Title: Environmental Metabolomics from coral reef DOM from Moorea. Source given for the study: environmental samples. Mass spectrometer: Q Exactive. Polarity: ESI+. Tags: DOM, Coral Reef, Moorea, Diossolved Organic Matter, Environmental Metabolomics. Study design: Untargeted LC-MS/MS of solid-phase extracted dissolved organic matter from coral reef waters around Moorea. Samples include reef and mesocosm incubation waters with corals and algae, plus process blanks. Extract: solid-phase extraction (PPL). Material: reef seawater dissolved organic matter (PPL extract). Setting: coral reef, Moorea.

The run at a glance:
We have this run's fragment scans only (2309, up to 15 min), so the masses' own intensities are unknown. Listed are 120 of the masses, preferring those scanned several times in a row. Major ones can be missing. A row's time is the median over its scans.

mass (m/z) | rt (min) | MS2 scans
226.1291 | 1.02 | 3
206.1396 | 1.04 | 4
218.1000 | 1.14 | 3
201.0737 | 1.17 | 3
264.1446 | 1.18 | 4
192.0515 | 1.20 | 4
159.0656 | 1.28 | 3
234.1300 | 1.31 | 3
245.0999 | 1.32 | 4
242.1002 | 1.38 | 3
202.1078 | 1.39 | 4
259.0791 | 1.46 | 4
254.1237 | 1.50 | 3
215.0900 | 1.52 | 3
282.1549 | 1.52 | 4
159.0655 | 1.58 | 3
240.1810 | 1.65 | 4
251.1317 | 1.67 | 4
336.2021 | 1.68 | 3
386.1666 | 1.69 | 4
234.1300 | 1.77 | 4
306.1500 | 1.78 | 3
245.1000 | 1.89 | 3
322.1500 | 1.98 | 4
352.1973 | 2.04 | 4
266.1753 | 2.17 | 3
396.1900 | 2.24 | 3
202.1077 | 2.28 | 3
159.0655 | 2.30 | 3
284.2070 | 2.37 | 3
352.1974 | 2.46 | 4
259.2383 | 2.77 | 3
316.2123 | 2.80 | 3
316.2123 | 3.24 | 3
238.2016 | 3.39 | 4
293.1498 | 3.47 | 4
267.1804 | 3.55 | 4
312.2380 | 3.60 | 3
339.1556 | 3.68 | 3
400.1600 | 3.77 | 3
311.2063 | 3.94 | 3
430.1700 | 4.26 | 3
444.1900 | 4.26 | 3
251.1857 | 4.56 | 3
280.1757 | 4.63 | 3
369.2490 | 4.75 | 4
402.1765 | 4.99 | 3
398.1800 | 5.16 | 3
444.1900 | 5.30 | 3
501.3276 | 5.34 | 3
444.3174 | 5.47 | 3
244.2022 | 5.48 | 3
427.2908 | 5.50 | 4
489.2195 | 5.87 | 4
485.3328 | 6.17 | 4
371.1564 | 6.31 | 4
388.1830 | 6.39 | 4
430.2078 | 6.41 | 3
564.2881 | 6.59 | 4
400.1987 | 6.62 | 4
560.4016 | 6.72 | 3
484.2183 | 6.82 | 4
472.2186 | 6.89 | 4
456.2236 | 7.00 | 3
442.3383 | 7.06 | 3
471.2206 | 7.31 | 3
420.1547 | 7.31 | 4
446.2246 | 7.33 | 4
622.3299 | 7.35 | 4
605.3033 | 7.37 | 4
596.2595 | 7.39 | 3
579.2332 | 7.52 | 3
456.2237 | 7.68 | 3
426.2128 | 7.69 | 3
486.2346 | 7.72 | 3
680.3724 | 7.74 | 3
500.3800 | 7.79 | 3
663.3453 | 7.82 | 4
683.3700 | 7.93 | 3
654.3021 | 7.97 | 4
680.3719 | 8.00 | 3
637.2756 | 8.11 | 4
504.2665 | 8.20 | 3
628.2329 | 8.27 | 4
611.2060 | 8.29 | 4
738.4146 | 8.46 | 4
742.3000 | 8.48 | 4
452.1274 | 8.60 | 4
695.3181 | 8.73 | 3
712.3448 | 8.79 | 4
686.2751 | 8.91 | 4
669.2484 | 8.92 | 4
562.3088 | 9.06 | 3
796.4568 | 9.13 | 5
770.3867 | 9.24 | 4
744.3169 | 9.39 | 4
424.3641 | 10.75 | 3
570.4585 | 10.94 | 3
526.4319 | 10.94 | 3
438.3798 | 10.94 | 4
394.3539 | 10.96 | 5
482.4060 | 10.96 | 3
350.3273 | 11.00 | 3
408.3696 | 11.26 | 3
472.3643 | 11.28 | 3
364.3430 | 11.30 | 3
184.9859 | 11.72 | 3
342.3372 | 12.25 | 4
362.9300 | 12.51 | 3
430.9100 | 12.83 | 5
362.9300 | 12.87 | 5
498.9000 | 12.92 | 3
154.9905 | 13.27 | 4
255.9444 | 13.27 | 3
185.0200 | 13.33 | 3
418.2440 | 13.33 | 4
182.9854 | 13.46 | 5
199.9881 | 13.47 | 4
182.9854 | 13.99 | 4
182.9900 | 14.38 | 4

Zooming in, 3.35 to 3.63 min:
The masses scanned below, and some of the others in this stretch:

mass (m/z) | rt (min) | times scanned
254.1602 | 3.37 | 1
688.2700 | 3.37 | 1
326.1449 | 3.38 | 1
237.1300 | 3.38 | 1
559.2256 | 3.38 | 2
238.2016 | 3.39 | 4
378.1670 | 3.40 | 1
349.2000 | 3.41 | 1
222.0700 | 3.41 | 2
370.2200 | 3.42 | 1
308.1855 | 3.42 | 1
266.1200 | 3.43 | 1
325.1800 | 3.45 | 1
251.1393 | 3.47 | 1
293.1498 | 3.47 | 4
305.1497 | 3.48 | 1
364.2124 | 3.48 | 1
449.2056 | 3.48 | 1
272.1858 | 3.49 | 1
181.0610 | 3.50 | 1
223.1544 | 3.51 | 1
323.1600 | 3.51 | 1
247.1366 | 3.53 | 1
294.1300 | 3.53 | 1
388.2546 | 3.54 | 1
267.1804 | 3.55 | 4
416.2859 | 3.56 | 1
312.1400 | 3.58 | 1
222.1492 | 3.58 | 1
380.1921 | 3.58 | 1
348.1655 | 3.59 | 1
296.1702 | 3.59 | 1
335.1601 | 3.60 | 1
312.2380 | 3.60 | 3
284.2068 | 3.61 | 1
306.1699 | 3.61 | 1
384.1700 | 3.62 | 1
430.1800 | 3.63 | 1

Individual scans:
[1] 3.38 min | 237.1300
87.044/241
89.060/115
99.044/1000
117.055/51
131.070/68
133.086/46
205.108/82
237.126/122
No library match. No formula scored well.

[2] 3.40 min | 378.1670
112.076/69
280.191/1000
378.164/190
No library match. No formula scored well. Neutral losses: H3PO4 to 280.191. Low-mass fragments fit 112.076 C6H10NO+.

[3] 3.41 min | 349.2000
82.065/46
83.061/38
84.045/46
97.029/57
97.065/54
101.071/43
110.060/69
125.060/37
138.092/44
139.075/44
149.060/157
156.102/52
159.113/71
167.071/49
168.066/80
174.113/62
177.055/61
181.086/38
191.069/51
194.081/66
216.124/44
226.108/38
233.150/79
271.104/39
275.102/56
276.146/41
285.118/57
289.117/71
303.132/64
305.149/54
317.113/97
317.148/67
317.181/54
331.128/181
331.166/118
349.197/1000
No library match. No formula scored well. Low-mass fragments fit 174.113 C8H16NO3+, 159.113 C7H15N2O2+, 156.102 C8H14NO2+, 138.092 C8H12NO+, 125.060 C7H9O2+, 110.060 C6H8NO+, 101.071 C4H9N2O+, 97.065 C6H9O+, 97.029 C5H5O2+, 84.045 C4H6NO+, 83.061 C4H7N2+, 82.065 C5H8N+.

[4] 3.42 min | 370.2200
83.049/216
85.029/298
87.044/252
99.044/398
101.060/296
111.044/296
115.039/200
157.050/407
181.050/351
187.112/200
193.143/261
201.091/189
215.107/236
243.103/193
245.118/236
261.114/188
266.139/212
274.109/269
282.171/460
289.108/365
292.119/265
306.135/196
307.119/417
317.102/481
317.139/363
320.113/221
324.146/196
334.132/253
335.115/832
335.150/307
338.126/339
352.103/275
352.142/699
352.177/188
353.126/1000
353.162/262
Likely metal adduct ion.

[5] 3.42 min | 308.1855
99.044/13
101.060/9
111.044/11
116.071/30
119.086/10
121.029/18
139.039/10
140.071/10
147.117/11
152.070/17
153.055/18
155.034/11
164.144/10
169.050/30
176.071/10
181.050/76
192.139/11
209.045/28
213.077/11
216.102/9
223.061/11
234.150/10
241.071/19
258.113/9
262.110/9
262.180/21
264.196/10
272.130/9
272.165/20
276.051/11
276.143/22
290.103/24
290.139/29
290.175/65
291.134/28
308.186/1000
Best ion formula, uncertain: C17H26NO4+.
Annotated peaks: 99.044 C5H7O2+ | 101.060 C5H9O2+ | 111.044 C6H7O2+ | 116.071 C5H10NO2+ | 119.086 C9H11+ | 121.029 C7H5O2+ | 139.039 C7H7O3+ | 140.071 C7H10NO2+ | 147.117 C11H15+ | 152.070 C8H10NO2+ | 153.055 C8H9O3+ | 155.034 C7H7O4+ | 164.144 C11H18N+ | 169.050 C8H9O4+ | 176.071 C10H10NO2+ | 181.050 C9H9O4+ | 192.139 C12H18NO+ | 234.150 C14H20NO2+ | 262.180 C16H24NO2+ | 264.196 C16H26NO2+ | 272.165 C17H22NO2+ | 290.175 C17H24NO3+ | 308.186 C17H26NO4+ precursor

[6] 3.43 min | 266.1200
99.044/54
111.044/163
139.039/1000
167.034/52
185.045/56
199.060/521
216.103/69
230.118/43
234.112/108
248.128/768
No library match. No formula scored well. Low-mass fragments fit 111.044 C6H7O2+, 99.044 C5H7O2+.

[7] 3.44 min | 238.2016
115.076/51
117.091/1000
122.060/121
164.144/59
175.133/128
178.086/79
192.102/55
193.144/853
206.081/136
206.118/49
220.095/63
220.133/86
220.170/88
C11H28NO4+; most likely C11H24O4 as [M+NH4]+. No structure assigned.
Annotated peaks: 115.076 C6H11O2+ | 117.091 C6H13O2+ | 175.133 C9H19O3+ | 193.144 C9H21O4+

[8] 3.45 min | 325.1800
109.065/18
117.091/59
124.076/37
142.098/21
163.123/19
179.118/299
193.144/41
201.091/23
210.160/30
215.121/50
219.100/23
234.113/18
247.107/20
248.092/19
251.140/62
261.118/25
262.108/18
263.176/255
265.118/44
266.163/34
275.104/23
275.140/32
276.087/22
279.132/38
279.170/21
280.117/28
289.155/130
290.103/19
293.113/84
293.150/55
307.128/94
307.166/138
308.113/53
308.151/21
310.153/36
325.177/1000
Reads as calcium adduct ion (CaC15H29N2O3+).

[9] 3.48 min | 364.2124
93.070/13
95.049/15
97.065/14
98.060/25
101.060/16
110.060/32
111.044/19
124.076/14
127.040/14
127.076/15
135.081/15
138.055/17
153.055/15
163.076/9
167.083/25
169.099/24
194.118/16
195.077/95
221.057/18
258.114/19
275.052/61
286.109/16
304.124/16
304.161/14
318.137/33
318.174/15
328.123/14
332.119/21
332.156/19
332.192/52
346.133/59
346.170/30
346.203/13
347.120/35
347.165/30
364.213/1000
Best ion formula, uncertain: C20H30NO5+. A better scan would help confirm this.

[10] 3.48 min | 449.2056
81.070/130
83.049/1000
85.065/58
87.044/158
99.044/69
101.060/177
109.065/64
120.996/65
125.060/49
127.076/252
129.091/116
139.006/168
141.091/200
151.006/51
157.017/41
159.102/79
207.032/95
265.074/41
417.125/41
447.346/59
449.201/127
Best ion formula, uncertain: C17H37O11S+.
Annotated peaks: 81.070 C6H9+ | 83.049 C5H7O+ | 85.065 C5H9O+ | 87.044 C4H7O2+ | 99.044 C5H7O2+ | 101.060 C5H9O2+ | 109.065 C7H9O+ | 120.996 C3H5O3S+ | 125.060 C7H9O2+ | 127.076 C7H11O2+ | 129.091 C7H13O2+ | 139.006 C3H7O4S+ | 141.091 C8H13O2+ | 151.006 C4H7O4S+ | 157.017 C3H9O5S+ | 159.102 C8H15O3+ | 207.032 C7H11O5S+ | 449.201 C17H37O11S+ precursor
Chance of each structure for C17H36O11S [M+H]+: CC(O)COCC(COCC(C)O)(COCC(C)O)COCC(O)CS(=O)(=O)O (in silico) (10%) | something else (90%)

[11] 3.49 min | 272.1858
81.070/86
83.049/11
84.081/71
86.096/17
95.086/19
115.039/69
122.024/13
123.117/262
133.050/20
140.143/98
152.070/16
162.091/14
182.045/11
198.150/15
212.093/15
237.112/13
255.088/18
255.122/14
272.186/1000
Tentatively COC(=O)CCC(=O)OC1CC(C)(C)NC(C)(C)C1 or a related isomer (C14H25NO4, [M+H]+).
Annotated peaks: 81.070 C6H9+ | 83.049 C5H7O+ | 84.081 C5H10N+ | 86.096 C5H12N+ | 95.086 C7H11+ | 115.039 C5H7O3+ | 122.024 C6H4NO2+ | 123.117 C9H15+ | 133.050 C5H9O4+ | 140.143 C9H18N+ | 198.150 C11H20NO2+ | 272.186 C14H26NO4+ precursor
Chance of each structure for C14H25NO4 [M+H]+: COC(=O)CCC(=O)OC1CC(C)(C)NC(C)(C)C1 (38%) | CC1(C)CC(OC(=O)CCCC(=O)O)CC(C)(C)N1 (37%) | something else (25%)

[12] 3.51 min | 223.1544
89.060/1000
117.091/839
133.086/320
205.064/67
Tentatively 3,6,9,12-Tetraoxatetradecan-1-ol, CCOCCOCCOCCOCCO (C10H22O5, [M+H]+).
Annotated peaks: 89.060 C4H9O2+ | 117.091 C6H13O2+ | 133.086 C6H13O3+
Chance of each structure for C10H22O5 [M+H]+: 3,6,9,12-Tetraoxatetradecan-1-ol, CCOCCOCCOCCOCCO (57%) | something else (43%)

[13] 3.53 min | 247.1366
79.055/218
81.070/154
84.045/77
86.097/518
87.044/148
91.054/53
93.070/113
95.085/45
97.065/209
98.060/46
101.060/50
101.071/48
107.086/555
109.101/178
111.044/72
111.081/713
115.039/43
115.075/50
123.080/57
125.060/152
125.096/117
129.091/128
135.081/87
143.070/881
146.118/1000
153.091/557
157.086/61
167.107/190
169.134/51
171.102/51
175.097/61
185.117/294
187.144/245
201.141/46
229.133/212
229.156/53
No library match. No formula scored well. Low-mass fragments fit 157.086 C8H13O3+, 143.070 C7H11O3+, 125.096 C8H13O+, 115.075 C6H11O2+, 111.081 C7H11O+, 109.101 C8H13+, 101.060 C5H9O2+, 97.065 C6H9O+, 87.044 C4H7O2+, 81.070 C6H9+.

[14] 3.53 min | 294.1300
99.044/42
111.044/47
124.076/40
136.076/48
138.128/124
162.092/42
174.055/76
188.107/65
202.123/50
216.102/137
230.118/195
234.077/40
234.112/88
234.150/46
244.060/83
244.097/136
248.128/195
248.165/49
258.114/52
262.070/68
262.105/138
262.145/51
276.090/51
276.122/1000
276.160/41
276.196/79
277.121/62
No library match. No formula scored well. Neutral losses: CH4O to 262.105. Low-mass fragments fit 138.128 C9H16N+.

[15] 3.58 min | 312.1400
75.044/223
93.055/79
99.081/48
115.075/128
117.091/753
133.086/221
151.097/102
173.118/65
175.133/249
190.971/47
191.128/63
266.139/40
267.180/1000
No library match. No formula scored well. Low-mass fragments fit 173.118 C9H17O3+, 133.086 C6H13O3+, 117.091 C6H13O2+, 115.075 C6H11O2+, 93.055 C3H9O3+, 75.044 C3H7O2+.

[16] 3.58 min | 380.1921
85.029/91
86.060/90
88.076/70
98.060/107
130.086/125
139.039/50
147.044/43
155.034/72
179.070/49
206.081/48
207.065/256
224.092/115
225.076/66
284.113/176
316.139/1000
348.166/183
C16H30NO9+; most likely C16H29NO9 as [M+H]+. No structure assigned.
Annotated peaks: 85.029 C4H5O2+ | 86.060 C4H8NO+ | 88.076 C4H10NO+ | 98.060 C5H8NO+ | 130.086 C6H12NO2+ | 139.039 C7H7O3+ | 147.044 C9H7O2+ | 155.034 C7H7O4+ | 179.070 C10H11O3+ | 206.081 C11H12NO3+ | 207.065 C11H11O4+ | 284.113 C13H18NO6+ | 316.139 C14H22NO7+ | 348.166 C15H26NO8+

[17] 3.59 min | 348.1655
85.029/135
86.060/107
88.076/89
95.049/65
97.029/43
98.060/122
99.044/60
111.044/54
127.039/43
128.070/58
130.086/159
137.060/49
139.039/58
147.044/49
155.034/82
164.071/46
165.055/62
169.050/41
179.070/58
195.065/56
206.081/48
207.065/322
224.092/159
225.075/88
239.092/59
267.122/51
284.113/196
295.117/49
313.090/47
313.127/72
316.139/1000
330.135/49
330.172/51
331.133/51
C15H26NO8+; most likely C15H25NO8 as [M+H]+. No structure assigned.
Annotated peaks: 85.029 C4H5O2+ | 86.060 C4H8NO+ | 88.076 C4H10NO+ | 95.049 C6H7O+ | 97.029 C5H5O2+ | 98.060 C5H8NO+ | 99.044 C5H7O2+ | 111.044 C6H7O2+ | 127.039 C6H7O3+ | 128.070 C6H10NO2+ | 130.086 C6H12NO2+ | 137.060 C8H9O2+ | 139.039 C7H7O3+ | 147.044 C9H7O2+ | 155.034 C7H7O4+ | 164.071 C9H10NO2+ | 165.055 C9H9O3+ | 169.050 C8H9O4+ | 179.070 C10H11O3+ | 239.092 C12H15O5+ | 284.113 C13H18NO6+ | 295.117 C15H19O6+ | 316.139 C14H22NO7+

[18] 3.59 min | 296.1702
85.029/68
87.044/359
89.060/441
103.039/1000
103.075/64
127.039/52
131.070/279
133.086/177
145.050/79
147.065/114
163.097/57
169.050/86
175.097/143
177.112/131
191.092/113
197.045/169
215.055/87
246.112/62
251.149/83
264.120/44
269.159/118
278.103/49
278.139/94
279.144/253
Tentatively 1,4,7,10,13,16-hexaoxacyclooctadecan-2-one, O=C1COCCOCCOCCOCCOCCO1 (C12H22O7, [M+NH4]+).
Annotated peaks: 85.029 C4H5O2+ | 87.044 C4H7O2+ | 89.060 C4H9O2+ | 103.039 C4H7O3+ | 103.075 C5H11O2+ | 127.039 C6H7O3+ | 131.070 C6H11O3+ | 133.086 C6H13O3+ | 145.050 C6H9O4+ | 147.065 C6H11O4+ | 163.097 C7H15O4+ | 175.097 C8H15O4+ | 177.112 C8H17O4+ | 191.092 C8H15O5+ | 251.149 C11H23O6+ | 269.159 C11H25O7+ | 279.144 C12H23O7+
Chance of each structure for C12H22O7 [M+NH4]+: 1,4,7,10,13,16-hexaoxacyclooctadecan-2-one, O=C1COCCOCCOCCOCCOCCO1 (64%) | something else (36%)

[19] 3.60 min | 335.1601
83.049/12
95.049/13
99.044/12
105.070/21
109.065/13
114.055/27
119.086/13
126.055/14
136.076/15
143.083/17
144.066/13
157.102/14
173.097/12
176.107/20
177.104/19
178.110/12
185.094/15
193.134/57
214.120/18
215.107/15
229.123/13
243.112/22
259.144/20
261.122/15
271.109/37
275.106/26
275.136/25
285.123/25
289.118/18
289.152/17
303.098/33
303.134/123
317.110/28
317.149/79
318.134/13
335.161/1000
Best ion formula, uncertain: C17H23N2O5+. This spectrum alone may not be enough to confirm it.
Annotated peaks: 83.049 C5H7O+ | 95.049 C6H7O+ | 99.044 C5H7O2+ | 105.070 C8H9+ | 109.065 C7H9O+ | 114.055 C5H8NO2+ | 119.086 C9H11+ | 126.055 C6H8NO2+ | 136.076 C8H10NO+ | 144.066 C6H10NO3+ | 157.102 C12H13+ | 173.097 C12H13O+ | 176.107 C11H14NO+ | 193.134 C11H17N2O+ | 215.107 C14H15O2+ | 229.123 C15H17O2+ | 243.112 C14H15N2O2+ | 259.144 C15H19N2O2+ | 271.109 C15H15N2O3+ | 285.123 C16H17N2O3+ | 289.118 C15H17N2O4+ | 303.134 C16H19N2O4+ | 317.149 C17H21N2O4+ | 318.134 C17H20NO5+ | 335.161 C17H23N2O5+ precursor

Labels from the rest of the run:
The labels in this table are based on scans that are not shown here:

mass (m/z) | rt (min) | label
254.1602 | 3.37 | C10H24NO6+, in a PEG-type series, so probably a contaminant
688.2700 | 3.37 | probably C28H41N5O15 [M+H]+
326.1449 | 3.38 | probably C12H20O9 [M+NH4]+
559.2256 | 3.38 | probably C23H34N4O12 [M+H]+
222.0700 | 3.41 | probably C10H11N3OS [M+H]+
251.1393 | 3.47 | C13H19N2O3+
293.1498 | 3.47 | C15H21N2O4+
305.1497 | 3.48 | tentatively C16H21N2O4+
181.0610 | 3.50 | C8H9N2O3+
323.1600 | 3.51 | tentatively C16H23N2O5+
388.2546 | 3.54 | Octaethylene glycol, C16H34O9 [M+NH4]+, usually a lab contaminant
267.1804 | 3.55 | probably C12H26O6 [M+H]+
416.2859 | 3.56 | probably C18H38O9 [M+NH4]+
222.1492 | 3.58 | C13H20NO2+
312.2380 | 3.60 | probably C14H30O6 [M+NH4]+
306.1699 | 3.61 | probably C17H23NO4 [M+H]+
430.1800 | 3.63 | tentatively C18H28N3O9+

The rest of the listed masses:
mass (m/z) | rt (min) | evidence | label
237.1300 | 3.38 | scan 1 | unassigned
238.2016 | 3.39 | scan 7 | probably C11H24O4 [M+NH4]+
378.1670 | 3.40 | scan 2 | unassigned
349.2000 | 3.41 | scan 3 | unassigned
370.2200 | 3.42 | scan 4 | probably a metal adduct ion
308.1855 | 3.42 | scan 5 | tentatively C17H26NO4+
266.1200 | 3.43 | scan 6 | unassigned
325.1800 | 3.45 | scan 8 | probably a calcium adduct ion
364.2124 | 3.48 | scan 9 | tentatively C20H30NO5+
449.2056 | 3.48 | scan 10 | tentatively C17H37O11S+
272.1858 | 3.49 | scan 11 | tentatively COC(=O)CCC(=O)OC1CC(C)(C)NC(C)(C)C1 or an isomer, C14H25NO4 [M+H]+, usually a lab contaminant
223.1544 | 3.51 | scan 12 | tentatively 3,6,9,12-Tetraoxatetradecan-1-ol, C10H22O5 [M+H]+, usually a lab contaminant
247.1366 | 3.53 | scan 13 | unassigned
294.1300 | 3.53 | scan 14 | unassigned
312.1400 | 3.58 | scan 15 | unassigned
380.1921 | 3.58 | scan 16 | probably C16H29NO9 [M+H]+
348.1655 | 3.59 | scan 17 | probably C15H25NO8 [M+H]+
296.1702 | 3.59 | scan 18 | tentatively 1,4,7,10,13,16-hexaoxacyclooctadecan-2-one, C12H22O7 [M+NH4]+, usually a lab contaminant
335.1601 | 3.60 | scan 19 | tentatively C17H23N2O5+
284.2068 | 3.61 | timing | probably [M+NH4]+ of the molecule that gives 267.1804 (C12H26O6)
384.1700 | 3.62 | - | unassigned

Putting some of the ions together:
- At 3.55 min, 2 masses probably come from one molecule, C12H26O6: 267.1804 [M+H]+ and 284.2068 [M+NH4]+.